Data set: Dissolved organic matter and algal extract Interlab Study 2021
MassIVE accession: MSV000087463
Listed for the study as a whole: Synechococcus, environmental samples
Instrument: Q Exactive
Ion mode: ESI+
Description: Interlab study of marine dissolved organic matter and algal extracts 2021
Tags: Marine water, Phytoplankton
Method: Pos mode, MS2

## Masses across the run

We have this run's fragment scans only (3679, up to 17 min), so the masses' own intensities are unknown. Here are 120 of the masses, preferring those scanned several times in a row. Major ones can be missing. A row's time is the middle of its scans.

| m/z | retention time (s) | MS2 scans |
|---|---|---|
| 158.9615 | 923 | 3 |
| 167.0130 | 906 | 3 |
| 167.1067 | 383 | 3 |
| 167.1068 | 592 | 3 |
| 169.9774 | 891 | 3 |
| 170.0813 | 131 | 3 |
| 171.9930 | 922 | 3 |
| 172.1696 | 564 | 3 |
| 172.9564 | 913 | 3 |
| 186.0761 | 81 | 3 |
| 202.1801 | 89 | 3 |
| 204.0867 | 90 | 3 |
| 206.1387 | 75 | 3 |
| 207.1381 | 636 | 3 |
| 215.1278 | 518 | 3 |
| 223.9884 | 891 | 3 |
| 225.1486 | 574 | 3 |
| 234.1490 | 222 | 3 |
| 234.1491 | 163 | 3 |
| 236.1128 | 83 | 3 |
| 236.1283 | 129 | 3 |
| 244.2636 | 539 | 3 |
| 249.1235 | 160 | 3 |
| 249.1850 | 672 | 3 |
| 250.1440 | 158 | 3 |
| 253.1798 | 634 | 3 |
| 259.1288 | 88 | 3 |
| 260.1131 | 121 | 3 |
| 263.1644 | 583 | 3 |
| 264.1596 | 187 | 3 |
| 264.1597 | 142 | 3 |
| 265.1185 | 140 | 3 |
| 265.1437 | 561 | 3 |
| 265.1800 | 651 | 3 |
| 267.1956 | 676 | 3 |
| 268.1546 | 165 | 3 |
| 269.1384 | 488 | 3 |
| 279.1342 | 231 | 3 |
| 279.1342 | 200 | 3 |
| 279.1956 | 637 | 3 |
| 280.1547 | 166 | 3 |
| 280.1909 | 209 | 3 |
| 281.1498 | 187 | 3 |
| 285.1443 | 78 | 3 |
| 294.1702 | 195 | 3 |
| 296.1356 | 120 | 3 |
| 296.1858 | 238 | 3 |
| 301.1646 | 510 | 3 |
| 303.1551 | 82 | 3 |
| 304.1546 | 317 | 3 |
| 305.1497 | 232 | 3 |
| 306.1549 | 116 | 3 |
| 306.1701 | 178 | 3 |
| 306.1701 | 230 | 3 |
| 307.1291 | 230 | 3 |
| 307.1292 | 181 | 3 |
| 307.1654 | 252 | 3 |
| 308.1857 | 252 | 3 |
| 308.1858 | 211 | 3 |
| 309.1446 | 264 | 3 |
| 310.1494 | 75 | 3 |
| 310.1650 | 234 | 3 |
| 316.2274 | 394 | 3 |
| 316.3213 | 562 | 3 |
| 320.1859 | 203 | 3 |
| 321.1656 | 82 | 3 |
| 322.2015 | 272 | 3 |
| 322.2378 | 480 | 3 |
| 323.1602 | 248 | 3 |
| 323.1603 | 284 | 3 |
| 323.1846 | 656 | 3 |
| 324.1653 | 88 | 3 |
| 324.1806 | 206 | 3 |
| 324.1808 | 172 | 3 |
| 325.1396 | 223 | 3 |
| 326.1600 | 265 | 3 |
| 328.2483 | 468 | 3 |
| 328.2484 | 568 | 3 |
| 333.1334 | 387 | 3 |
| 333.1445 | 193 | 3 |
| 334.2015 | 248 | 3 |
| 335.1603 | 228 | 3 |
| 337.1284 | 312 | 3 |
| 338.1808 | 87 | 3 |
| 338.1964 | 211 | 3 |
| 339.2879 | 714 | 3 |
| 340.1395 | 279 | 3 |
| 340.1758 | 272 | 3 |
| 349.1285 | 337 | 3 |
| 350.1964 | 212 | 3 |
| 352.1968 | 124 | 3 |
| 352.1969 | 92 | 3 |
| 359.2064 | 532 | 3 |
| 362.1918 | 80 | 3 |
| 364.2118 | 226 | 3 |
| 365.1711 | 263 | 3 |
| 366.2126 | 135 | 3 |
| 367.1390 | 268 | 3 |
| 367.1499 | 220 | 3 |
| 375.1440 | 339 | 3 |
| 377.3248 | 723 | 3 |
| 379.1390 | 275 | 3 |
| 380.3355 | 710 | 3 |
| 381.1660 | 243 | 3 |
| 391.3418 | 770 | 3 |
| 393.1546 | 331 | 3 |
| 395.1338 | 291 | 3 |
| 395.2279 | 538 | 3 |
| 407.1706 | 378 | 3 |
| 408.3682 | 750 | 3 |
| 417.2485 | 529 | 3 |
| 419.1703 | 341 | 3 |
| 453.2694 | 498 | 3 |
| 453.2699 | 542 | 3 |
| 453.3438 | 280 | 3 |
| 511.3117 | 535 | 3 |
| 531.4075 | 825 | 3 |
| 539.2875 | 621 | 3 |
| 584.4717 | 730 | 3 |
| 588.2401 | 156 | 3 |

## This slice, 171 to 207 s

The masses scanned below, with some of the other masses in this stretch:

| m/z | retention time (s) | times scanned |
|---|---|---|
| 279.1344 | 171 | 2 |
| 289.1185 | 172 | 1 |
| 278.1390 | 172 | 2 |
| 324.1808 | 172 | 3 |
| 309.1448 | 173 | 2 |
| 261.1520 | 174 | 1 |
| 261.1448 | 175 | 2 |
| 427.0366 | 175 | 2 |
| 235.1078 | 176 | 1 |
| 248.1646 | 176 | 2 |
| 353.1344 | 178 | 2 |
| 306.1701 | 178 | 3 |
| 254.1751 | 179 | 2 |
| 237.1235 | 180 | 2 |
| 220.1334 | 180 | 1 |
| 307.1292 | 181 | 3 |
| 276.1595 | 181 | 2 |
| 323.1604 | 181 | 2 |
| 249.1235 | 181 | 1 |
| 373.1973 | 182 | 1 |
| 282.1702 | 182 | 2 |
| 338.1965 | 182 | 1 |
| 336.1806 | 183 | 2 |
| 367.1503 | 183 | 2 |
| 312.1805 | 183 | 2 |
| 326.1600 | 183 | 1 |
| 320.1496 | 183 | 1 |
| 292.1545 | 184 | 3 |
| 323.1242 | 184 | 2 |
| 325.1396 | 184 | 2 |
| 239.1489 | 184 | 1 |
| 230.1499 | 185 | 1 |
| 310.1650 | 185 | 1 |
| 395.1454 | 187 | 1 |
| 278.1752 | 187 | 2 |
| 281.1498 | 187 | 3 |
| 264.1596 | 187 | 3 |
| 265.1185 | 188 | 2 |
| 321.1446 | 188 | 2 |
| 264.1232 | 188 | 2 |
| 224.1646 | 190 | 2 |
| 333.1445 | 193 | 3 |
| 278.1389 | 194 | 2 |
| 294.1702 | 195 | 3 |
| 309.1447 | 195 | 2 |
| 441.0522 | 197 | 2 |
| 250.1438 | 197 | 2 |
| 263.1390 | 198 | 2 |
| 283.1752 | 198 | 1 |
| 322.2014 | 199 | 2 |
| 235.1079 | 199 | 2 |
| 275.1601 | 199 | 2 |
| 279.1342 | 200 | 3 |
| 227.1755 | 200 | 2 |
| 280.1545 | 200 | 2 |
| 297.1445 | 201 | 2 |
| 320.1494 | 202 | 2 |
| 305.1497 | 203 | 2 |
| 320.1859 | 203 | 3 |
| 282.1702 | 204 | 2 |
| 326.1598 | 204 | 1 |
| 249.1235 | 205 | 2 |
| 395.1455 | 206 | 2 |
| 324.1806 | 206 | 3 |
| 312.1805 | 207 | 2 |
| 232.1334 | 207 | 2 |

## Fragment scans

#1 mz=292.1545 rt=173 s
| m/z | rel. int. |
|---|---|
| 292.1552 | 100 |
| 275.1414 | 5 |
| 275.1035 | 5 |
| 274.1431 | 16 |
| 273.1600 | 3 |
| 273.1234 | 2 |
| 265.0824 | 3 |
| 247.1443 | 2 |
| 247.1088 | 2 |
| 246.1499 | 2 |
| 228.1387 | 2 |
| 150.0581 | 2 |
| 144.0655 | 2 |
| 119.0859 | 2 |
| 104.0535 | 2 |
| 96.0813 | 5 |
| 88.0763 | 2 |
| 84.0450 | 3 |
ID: Best ion formula, uncertain: C16H22NO4+.

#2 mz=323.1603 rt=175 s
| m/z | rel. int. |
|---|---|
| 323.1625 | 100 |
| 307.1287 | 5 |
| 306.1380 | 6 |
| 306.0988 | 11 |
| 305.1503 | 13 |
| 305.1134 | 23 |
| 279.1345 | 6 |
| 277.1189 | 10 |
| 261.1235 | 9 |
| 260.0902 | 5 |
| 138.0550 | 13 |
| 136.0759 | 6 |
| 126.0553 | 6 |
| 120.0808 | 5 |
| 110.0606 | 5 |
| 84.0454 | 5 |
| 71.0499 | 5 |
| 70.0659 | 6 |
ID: Best ion formula, uncertain: C16H23N2O5+.
Peak formulas, by exact mass:
- 323.1625 = C16H23N2O5+ (precursor)
- 307.1287 = C15H19N2O5+ (loss of CH4)
- 305.1503 = C16H21N2O4+ (loss of H2O)
- 279.1345 = C14H19N2O4+ (loss of C2H4O)
- 277.1189 = C14H17N2O4+ (loss of C2H6O)
- 261.1235 = C14H17N2O3+ (loss of C2H6O2)
- 138.0550 = C7H8NO2+ (loss of C9H15NO3)
- 136.0759 = C8H10NO+ (loss of C8H13NO4)
- 126.0553 = C6H8NO2+ (loss of C10H15NO3)
- 120.0808 = C8H10N+
- 110.0606 = C6H8NO+
- 84.0454 = C4H6NO+
- 71.0499 = C4H7O+
- 70.0659 = C4H8N+

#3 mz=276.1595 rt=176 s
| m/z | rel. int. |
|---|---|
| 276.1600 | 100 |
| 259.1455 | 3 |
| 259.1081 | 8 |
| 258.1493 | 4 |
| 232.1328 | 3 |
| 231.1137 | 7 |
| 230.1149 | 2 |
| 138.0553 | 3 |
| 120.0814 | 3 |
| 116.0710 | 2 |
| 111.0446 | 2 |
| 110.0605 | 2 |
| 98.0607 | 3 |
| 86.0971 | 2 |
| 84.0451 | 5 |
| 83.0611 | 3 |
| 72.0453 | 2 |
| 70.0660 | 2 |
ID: Best ion formula, uncertain: C16H22NO3+.
Peak formulas, by exact mass:
- 276.1600 = C16H22NO3+ (precursor)
- 258.1493 = C16H20NO2+ (loss of H2O)
- 138.0553 = C7H8NO2+ (loss of C9H14O)
- 120.0814 = C8H10N+ (loss of C8H12O3)
- 116.0710 = C5H10NO2+ (loss of C11H12O)
- 111.0446 = C6H7O2+ (loss of C10H15NO)
- 110.0605 = C6H8NO+ (loss of C10H14O2)
- 98.0607 = C5H8NO+ (loss of C11H14O2)
- 86.0971 = C5H12N+ (loss of C11H10O3)
- 84.0451 = C4H6NO+ (loss of C12H16O2)
- 72.0453 = C3H6NO+
- 70.0660 = C4H8N+

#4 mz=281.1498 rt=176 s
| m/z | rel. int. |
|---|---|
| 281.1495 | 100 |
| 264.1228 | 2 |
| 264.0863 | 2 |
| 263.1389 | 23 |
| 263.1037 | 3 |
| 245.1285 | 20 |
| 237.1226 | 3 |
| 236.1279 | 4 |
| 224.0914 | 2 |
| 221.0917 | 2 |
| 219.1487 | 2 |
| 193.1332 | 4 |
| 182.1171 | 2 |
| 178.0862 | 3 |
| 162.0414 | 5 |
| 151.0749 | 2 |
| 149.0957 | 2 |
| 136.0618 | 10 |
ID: Best ion formula, uncertain: C14H21N2O4+.
Peak formulas, by exact mass:
- 281.1495 = C14H21N2O4+ (precursor)
- 264.1228 = C14H18NO4+ (loss of NH3)
- 263.1389 = C14H19N2O3+ (loss of H2O)
- 245.1285 = C14H17N2O2+ (loss of 2 H2O)
- 236.1279 = C13H18NO3+ (loss of CH3NO)
- 193.1332 = C11H17N2O+ (loss of C3H4O3)
- 178.0862 = C10H12NO2+ (loss of C4H9NO2)
- 151.0749 = C9H11O2+ (loss of C5H10N2O2)
- 149.0957 = C10H13O+ (loss of C4H8N2O3)
- 136.0618 = C4H10NO4+ (loss of C10H11N)

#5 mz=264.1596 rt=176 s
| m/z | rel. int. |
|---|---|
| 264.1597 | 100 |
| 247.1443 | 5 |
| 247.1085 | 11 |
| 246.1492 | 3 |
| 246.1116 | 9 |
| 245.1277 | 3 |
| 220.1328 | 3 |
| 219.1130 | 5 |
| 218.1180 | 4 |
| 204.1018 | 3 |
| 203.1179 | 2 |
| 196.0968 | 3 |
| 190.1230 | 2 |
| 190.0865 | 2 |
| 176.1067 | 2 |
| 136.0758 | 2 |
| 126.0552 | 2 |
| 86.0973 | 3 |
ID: Best ion formula, uncertain: C15H22NO3+.
Peak formulas, by exact mass:
- 264.1597 = C15H22NO3+ (precursor)
- 246.1492 = C15H20NO2+ (loss of H2O)
- 218.1180 = C13H16NO2+ (loss of C2H6O)
- 204.1018 = C12H14NO2+ (loss of C3H8O)
- 196.0968 = C10H14NO3+ (loss of C5H8)
- 190.1230 = C12H16NO+ (loss of C3H6O2)
- 190.0865 = C11H12NO2+ (loss of C4H10O)
- 176.1067 = C11H14NO+ (loss of C4H8O2)
- 136.0758 = C8H10NO+ (loss of C7H12O2)
- 126.0552 = C6H8NO2+ (loss of C9H14O)
- 86.0973 = C5H12N+ (loss of C10H10O3)

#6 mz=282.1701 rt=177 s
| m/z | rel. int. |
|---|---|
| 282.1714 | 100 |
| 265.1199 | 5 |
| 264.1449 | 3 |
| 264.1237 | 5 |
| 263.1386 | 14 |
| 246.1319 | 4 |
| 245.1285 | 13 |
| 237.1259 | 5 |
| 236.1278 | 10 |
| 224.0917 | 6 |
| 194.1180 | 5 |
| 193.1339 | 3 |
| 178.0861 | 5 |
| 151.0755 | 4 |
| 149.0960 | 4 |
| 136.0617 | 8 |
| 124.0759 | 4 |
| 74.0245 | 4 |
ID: Best ion formula, uncertain: C15H24NO4+.

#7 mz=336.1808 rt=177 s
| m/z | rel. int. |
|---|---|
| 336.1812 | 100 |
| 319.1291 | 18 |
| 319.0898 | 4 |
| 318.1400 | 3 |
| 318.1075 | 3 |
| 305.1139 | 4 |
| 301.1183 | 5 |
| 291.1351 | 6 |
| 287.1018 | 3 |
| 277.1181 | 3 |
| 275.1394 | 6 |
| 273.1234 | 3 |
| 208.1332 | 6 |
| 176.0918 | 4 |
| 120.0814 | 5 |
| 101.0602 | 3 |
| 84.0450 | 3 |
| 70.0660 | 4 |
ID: By mass alone: 120.0814 C8H10N+, 101.0602 C5H9O2+, 84.0450 C4H6NO+, 70.0660 C4H8N+. Possible markers: 120.0814 (phenylalanine immonium), 84.0450 (glutamate or glutamine fragment), 70.0660 (proline immonium).

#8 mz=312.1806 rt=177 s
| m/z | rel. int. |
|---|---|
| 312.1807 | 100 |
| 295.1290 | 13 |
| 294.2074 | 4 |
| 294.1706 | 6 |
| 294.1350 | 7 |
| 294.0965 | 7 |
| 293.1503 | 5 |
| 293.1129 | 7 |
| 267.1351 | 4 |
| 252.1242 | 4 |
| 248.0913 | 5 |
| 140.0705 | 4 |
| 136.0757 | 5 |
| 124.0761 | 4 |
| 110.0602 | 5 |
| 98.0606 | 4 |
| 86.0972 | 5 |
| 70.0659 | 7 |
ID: Best ion formula, uncertain: C16H26NO5+. Another ion of the same compound would help confirm this.
Peak formulas, by exact mass:
- 312.1807 = C16H26NO5+ (precursor)
- 294.1706 = C16H24NO4+ (loss of H2O)
- 252.1242 = C13H18NO4+ (loss of C3H8O)
- 140.0705 = C7H10NO2+ (loss of C9H16O3)
- 136.0757 = C8H10NO+ (loss of C8H16O4)
- 124.0761 = C7H10NO+ (loss of C9H16O4)
- 110.0602 = C6H8NO+
- 98.0606 = C5H8NO+
- 86.0972 = C5H12N+
- 70.0659 = C4H8N+

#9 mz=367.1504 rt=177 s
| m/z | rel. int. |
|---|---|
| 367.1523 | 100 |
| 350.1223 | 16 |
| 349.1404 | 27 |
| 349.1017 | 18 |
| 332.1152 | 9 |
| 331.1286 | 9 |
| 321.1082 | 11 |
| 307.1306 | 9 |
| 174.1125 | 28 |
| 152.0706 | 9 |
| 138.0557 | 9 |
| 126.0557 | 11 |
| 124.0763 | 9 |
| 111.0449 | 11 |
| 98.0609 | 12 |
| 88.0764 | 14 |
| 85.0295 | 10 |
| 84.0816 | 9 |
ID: C17H23N2O7+; most likely C17H22N2O7 as [M+H]+. No structure assigned.
Peak formulas, by exact mass:
- 367.1523 = C17H23N2O7+ (precursor)
- 349.1404 = C17H21N2O6+ (loss of H2O)
- 332.1152 = C17H18NO6+ (loss of H2O + NH3)
- 331.1286 = C17H19N2O5+ (loss of 2 H2O)
- 321.1082 = C15H17N2O6+ (loss of C2H6O)
- 307.1306 = C15H19N2O5+ (loss of C2H4O2)
- 174.1125 = C8H16NO3+ (loss of C9H7NO4)
- 152.0706 = C8H10NO2+
- 138.0557 = C7H8NO2+
- 126.0557 = C6H8NO2+
- 124.0763 = C7H10NO+
- 111.0449 = C6H7O2+
- 98.0609 = C5H8NO+
- 88.0764 = C4H10NO+
- 85.0295 = C4H5O2+
- 84.0816 = C5H10N+

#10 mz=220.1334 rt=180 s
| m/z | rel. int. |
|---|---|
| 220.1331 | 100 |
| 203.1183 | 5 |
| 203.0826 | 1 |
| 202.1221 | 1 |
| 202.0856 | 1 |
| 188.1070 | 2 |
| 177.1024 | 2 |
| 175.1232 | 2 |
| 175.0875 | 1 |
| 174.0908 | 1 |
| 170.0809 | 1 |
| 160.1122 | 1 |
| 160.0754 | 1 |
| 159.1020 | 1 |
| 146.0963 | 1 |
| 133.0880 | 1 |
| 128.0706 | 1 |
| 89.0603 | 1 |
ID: C13H18NO2+; most likely C13H17NO2 as [M+H]+. No structure assigned.

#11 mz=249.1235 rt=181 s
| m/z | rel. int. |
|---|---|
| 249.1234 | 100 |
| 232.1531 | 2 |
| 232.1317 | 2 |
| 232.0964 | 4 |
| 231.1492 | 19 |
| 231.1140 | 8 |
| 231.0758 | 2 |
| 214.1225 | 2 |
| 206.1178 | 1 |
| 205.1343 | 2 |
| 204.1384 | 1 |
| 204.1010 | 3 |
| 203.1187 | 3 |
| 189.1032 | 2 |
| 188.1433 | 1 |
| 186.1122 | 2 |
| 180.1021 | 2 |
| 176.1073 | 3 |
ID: Best ion formula, uncertain: C13H17N2O3+. A better scan would help confirm this.

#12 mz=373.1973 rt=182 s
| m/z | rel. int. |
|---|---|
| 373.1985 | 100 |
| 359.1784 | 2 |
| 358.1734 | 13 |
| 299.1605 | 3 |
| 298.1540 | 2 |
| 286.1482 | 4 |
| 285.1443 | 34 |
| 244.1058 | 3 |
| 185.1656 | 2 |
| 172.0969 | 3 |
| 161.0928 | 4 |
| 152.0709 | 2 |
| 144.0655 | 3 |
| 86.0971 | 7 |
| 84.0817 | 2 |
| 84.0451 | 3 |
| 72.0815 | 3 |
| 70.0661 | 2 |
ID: By mass alone: 161.0928 C6H13N2O3+, 152.0709 C8H10NO2+, 144.0655 C6H10NO3+, 86.0971 C5H12N+, 84.0817 C5H10N+, 84.0451 C4H6NO+, 72.0815 C4H10N+. Possible markers: 86.0971 (leucine or isoleucine immonium). Formula candidates: C17H29N2O7+ 0.46.

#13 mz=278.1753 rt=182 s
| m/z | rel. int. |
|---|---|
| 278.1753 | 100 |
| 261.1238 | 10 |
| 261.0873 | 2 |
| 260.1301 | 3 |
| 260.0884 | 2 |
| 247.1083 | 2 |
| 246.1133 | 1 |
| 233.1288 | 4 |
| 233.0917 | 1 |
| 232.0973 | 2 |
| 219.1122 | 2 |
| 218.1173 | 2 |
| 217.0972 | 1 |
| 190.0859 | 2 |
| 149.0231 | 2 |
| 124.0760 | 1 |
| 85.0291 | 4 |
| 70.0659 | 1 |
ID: Best ion formula, uncertain: C16H24NO3+. A better scan would help confirm this.

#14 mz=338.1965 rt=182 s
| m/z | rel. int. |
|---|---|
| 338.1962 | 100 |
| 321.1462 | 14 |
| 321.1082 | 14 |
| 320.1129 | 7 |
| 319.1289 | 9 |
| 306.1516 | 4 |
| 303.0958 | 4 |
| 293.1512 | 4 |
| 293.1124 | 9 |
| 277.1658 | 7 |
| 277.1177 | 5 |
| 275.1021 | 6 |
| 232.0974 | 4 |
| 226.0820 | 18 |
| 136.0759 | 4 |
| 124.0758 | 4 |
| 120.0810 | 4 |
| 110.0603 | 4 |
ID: Best ion formula, uncertain: C18H28NO5+. Another ion of the same compound would help confirm this.

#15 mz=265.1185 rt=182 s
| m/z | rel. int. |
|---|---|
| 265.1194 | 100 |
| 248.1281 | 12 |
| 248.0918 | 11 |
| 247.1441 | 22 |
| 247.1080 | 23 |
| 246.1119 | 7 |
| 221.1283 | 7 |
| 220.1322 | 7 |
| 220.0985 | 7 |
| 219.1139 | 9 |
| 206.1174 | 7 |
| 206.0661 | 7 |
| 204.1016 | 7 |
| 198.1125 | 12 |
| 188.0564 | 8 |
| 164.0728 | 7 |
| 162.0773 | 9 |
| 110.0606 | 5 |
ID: C13H17N2O4+; most likely C13H16N2O4 as [M+H]+. No structure assigned.
Candidates for C13H16N2O4 [M+H]+, with the chance of each:
- 37% COc1ccc(C2=NNC(=O)CC2CO)cc1OC
- 63% not listed
Peak formulas, by exact mass:
- 265.1194 = C13H17N2O4+ (precursor)
- 248.0918 = C13H14NO4+ (loss of NH3)
- 247.1080 = C13H15N2O3+ (loss of H2O)
- 221.1283 = C12H17N2O2+ (loss of CO2)
- 220.0985 = C12H14NO3+ (loss of CH3NO)
- 219.1139 = C12H15N2O2+ (loss of CH2O2)
- 206.1174 = C12H16NO2+ (loss of CHNO2)
- 204.1016 = C12H14NO2+ (loss of CH3NO2)
- 198.1125 = C10H16NO3+ (loss of C3HNO)
- 162.0773 = C6H12NO4+ (loss of C7H5N)
- 110.0606 = C6H8NO+ (loss of C7H9NO3)

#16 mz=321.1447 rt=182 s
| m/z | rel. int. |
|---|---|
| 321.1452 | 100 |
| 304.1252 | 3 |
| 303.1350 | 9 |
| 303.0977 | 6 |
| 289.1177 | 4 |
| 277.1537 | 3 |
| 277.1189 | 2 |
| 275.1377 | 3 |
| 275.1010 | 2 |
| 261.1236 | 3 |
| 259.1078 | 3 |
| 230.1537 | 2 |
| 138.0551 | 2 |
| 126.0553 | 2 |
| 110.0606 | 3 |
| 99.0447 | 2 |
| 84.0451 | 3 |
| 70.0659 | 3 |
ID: C16H21N2O5+; most likely C16H20N2O5 as [M+H]+. No structure assigned.
Peak formulas, by exact mass:
- 321.1452 = C16H21N2O5+ (precursor)
- 303.1350 = C16H19N2O4+ (loss of H2O)
- 277.1189 = C14H17N2O4+ (loss of C2H4O)
- 261.1236 = C14H17N2O3+ (loss of C2H4O2)
- 259.1078 = C14H15N2O3+ (loss of C2H6O2)
- 138.0551 = C7H8NO2+ (loss of C9H13NO3)
- 126.0553 = C6H8NO2+ (loss of C10H13NO3)
- 110.0606 = C6H8NO+
- 99.0447 = C5H7O2+
- 84.0451 = C4H6NO+
- 70.0659 = C4H8N+

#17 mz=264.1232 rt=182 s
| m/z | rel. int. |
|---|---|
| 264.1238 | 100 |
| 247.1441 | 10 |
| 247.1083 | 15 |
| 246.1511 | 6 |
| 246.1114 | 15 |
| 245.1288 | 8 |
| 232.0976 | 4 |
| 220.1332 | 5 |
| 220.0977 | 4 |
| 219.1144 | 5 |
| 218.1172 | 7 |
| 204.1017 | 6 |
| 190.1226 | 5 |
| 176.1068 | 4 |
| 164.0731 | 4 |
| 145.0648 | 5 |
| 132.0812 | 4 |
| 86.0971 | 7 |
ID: Best ion formula, uncertain: C14H18NO4+.

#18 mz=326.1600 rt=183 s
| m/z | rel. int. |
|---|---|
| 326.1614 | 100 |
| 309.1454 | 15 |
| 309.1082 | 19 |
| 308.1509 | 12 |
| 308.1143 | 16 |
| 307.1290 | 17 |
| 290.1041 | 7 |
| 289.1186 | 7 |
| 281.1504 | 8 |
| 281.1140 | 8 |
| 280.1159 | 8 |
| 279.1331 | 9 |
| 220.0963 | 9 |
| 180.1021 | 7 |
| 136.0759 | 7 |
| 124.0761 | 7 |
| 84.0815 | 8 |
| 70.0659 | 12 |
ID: Best ion formula, uncertain: C16H24NO6+.
Peak formulas, by exact mass:
- 326.1614 = C16H24NO6+ (precursor)
- 308.1509 = C16H22NO5+ (loss of H2O)
- 180.1021 = C10H14NO2+ (loss of C6H10O4)
- 136.0759 = C8H10NO+ (loss of C8H14O5)
- 124.0761 = C7H10NO+
- 84.0815 = C5H10N+
- 70.0659 = C4H8N+

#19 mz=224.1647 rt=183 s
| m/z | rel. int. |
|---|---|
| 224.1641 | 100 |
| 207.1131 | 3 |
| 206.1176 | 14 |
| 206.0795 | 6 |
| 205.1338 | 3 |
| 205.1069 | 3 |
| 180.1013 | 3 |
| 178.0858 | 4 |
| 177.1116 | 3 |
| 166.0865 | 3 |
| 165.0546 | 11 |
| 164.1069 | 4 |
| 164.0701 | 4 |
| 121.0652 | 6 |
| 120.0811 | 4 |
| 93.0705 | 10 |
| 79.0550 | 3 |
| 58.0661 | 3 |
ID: Best ion formula, uncertain: C13H22NO2+.

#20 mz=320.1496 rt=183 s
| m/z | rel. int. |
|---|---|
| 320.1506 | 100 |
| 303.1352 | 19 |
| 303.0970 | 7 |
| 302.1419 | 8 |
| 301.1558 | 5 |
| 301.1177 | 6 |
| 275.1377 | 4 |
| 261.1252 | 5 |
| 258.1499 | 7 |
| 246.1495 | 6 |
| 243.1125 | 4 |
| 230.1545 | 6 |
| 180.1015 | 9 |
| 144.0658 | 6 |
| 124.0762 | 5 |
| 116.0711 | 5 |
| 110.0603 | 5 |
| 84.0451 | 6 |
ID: Best ion formula, uncertain: C17H22NO5+.
Peak formulas, by exact mass:
- 320.1506 = C17H22NO5+ (precursor)
- 258.1499 = C16H20NO2+ (loss of CH2O3)
- 246.1495 = C15H20NO2+ (loss of C2H2O3)
- 230.1545 = C15H20NO+ (loss of C2H2O4)
- 180.1015 = C10H14NO2+ (loss of C7H8O3)
- 144.0658 = C6H10NO3+ (loss of C11H12O2)
- 124.0762 = C7H10NO+ (loss of C10H12O4)
- 116.0711 = C5H10NO2+
- 110.0603 = C6H8NO+
- 84.0451 = C4H6NO+

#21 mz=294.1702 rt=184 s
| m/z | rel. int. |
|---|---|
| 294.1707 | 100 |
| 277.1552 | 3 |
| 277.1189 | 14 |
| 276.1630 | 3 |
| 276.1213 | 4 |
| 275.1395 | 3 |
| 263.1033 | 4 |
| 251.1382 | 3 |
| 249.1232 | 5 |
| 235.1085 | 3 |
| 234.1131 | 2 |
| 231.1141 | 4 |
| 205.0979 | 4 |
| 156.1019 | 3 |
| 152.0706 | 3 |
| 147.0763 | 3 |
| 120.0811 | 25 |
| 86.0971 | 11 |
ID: Composition C16H24NO4+; not identified further.

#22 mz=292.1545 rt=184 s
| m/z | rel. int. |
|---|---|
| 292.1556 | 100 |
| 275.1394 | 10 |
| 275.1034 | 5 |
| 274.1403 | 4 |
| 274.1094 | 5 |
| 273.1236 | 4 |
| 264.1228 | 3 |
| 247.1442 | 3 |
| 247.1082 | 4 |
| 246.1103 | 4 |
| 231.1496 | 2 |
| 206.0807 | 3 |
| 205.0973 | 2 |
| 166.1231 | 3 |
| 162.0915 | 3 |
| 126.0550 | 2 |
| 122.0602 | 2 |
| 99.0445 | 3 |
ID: Best ion formula, uncertain: C16H22NO4+.

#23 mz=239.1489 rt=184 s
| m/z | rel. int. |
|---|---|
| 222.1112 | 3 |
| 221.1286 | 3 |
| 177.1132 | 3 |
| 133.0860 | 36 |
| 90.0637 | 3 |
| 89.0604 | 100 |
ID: [M+H]+ of C10H22O6, probably pentaethylene glycol, OCCOCCOCCOCCOCCO. Likely class: Organooxygen compounds.
Candidates for C10H22O6 [M+H]+, with the chance of each:
- 83% pentaethylene glycol, OCCOCCOCCOCCOCCO
- 17% not listed
Peak formulas, by exact mass:
- 89.0604 = C4H9O2+ (*CCOCCO)

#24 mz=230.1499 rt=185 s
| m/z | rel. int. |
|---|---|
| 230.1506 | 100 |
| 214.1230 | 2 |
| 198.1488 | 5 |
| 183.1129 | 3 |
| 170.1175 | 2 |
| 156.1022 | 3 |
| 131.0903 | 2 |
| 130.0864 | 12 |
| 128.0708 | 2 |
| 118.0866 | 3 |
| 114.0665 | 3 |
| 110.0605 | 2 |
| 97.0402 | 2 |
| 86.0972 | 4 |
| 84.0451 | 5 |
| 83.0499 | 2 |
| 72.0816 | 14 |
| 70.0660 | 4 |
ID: Best ion formula, uncertain: C10H20N3O3+. This spectrum alone may not be enough to confirm it.
Peak formulas, by exact mass:
- 230.1506 = C10H20N3O3+ (precursor)
- 183.1129 = C9H15N2O2+ (loss of CH5NO)
- 170.1175 = C9H16NO2+ (loss of CH4N2O)
- 156.1022 = C8H14NO2+ (loss of C2H6N2O)
- 130.0864 = C6H12NO2+ (loss of C4H8N2O)
- 128.0708 = C6H10NO2+ (loss of C4H10N2O)
- 118.0866 = C5H12NO2+ (loss of C5H8N2O)
- 114.0665 = C4H8N3O+ (loss of C6H12O2)
- 110.0605 = C6H8NO+ (loss of C4H12N2O2)
- 97.0402 = C4H5N2O+ (loss of C6H15NO2)
- 86.0972 = C5H12N+ (loss of C5H8N2O3)
- 84.0451 = C4H6NO+ (loss of C6H14N2O2)
- 83.0499 = C5H7O+ (loss of C5H13N3O2)
- 72.0816 = C4H10N+ (loss of C6H10N2O3)
- 70.0660 = C4H8N+ (loss of C6H12N2O3)

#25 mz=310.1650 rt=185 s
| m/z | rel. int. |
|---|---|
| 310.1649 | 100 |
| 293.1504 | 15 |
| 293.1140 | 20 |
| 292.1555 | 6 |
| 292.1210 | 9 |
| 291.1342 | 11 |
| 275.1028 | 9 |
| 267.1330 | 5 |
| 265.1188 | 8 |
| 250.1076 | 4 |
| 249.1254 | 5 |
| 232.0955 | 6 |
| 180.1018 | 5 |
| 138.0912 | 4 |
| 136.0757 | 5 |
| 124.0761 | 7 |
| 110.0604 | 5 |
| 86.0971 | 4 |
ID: Likely metal adduct ion.

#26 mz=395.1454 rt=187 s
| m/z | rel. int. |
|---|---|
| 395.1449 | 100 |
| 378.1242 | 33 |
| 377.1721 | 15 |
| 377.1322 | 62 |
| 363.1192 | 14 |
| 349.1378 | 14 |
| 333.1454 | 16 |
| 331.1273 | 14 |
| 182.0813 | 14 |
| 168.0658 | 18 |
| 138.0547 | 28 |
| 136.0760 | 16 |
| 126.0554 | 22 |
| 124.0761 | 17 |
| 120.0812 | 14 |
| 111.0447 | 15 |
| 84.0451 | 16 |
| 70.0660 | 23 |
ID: Mass differences fit CH4O to 363.1192. By mass alone: 168.0658 C8H10NO3+, 136.0760 C8H10NO+, 126.0554 C6H8NO2+, 124.0761 C7H10NO+, 120.0812 C8H10N+, 111.0447 C6H7O2+, 84.0451 C4H6NO+, 70.0660 C4H8N+. Possible markers: 136.0760 (tyrosine immonium), 120.0812 (phenylalanine immonium), 84.0451 (glutamate or glutamine fragment).

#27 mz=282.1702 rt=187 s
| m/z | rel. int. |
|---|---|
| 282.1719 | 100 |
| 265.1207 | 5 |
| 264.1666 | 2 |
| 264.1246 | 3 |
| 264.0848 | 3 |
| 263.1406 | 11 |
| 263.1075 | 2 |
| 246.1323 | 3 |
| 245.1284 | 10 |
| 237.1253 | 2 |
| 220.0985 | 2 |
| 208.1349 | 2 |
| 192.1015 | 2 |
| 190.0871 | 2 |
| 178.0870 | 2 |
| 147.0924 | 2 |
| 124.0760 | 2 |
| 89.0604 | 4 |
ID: Best ion formula, uncertain: C15H24NO4+.

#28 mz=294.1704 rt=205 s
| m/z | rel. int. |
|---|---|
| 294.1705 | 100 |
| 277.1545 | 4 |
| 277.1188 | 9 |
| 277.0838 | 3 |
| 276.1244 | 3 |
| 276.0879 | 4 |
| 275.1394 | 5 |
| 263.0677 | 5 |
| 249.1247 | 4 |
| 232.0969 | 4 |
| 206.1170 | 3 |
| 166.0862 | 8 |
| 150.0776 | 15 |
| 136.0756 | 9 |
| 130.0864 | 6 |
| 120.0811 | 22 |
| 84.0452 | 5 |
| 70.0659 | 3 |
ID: Best ion formula, uncertain: C16H24NO4+.
Peak formulas, by exact mass:
- 294.1705 = C16H24NO4+ (precursor)
- 232.0969 = C13H14NO3+
- 166.0862 = C9H12NO2+ (loss of C7H12O2)
- 136.0756 = C8H10NO+ (loss of C8H14O3)
- 130.0864 = C6H12NO2+ (loss of C10H12O2)
- 120.0811 = C8H10N+ (loss of C8H14O4)
- 84.0452 = C4H6NO+
- 70.0659 = C4H8N+

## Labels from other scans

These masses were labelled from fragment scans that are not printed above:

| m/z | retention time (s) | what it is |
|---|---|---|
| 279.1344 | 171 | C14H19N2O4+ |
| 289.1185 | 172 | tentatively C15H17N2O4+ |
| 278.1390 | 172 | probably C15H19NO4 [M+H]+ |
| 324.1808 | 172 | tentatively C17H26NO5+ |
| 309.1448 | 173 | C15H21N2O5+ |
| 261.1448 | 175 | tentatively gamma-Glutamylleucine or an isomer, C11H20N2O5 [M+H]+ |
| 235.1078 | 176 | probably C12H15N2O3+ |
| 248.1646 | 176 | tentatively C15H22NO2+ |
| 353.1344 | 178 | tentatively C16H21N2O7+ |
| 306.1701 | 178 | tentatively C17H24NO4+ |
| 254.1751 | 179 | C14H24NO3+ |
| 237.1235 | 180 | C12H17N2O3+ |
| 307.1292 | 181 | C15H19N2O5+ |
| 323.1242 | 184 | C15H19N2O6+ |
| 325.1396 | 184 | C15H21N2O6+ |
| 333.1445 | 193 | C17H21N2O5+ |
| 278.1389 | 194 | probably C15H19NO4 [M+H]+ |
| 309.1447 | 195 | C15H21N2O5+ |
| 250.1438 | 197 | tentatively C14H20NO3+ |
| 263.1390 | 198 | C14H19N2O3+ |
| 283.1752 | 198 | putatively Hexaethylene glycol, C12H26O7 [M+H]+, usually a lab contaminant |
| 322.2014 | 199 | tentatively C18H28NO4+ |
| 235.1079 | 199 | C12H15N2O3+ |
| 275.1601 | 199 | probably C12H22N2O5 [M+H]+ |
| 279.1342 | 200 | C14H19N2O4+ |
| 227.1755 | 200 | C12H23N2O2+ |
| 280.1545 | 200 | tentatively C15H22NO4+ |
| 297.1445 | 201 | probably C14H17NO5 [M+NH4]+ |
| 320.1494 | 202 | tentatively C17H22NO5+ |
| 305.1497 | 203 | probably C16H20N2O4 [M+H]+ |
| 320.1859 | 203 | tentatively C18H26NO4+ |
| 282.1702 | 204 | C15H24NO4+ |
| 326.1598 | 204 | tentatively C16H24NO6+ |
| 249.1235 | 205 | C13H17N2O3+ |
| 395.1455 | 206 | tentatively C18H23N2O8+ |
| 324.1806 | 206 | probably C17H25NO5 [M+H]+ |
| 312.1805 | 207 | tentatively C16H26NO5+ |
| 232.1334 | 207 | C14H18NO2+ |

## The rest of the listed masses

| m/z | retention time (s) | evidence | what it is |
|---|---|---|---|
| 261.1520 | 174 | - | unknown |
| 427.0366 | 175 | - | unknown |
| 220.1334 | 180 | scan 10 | probably C13H17NO2 [M+H]+ |
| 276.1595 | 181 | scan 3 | tentatively C16H22NO3+ |
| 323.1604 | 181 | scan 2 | tentatively C16H23N2O5+ |
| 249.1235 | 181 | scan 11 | tentatively C13H17N2O3+ |
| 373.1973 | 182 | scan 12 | unknown |
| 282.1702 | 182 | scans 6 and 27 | tentatively C15H24NO4+ |
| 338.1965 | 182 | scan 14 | tentatively C18H28NO5+ |
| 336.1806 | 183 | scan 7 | unknown |
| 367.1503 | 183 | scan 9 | probably C17H22N2O7 [M+H]+ |
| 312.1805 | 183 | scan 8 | tentatively C16H26NO5+ |
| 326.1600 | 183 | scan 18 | tentatively C16H24NO6+ |
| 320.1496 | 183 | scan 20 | tentatively C17H22NO5+ |
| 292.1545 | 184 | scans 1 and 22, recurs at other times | tentatively C16H22NO4+ (perhaps background, or a peak's tail) |
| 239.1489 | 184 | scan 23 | likely pentaethylene glycol, C10H22O6 [M+H]+, usually a lab contaminant |
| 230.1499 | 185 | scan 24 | tentatively C10H20N3O3+ |
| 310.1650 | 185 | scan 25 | probably a metal adduct ion |
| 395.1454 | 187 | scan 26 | unknown |
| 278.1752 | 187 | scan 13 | tentatively C16H24NO3+ |
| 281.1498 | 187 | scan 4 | tentatively C14H21N2O4+ |
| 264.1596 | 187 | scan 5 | tentatively C15H22NO3+ |
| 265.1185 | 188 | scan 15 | probably C13H16N2O4 [M+H]+ |
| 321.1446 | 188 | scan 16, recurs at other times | probably C16H20N2O5 [M+H]+ (perhaps background, or a peak's tail) |
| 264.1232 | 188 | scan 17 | tentatively C14H18NO4+ |
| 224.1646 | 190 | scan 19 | tentatively C13H22NO2+ |
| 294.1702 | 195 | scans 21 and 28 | probably C16H24NO4+ |
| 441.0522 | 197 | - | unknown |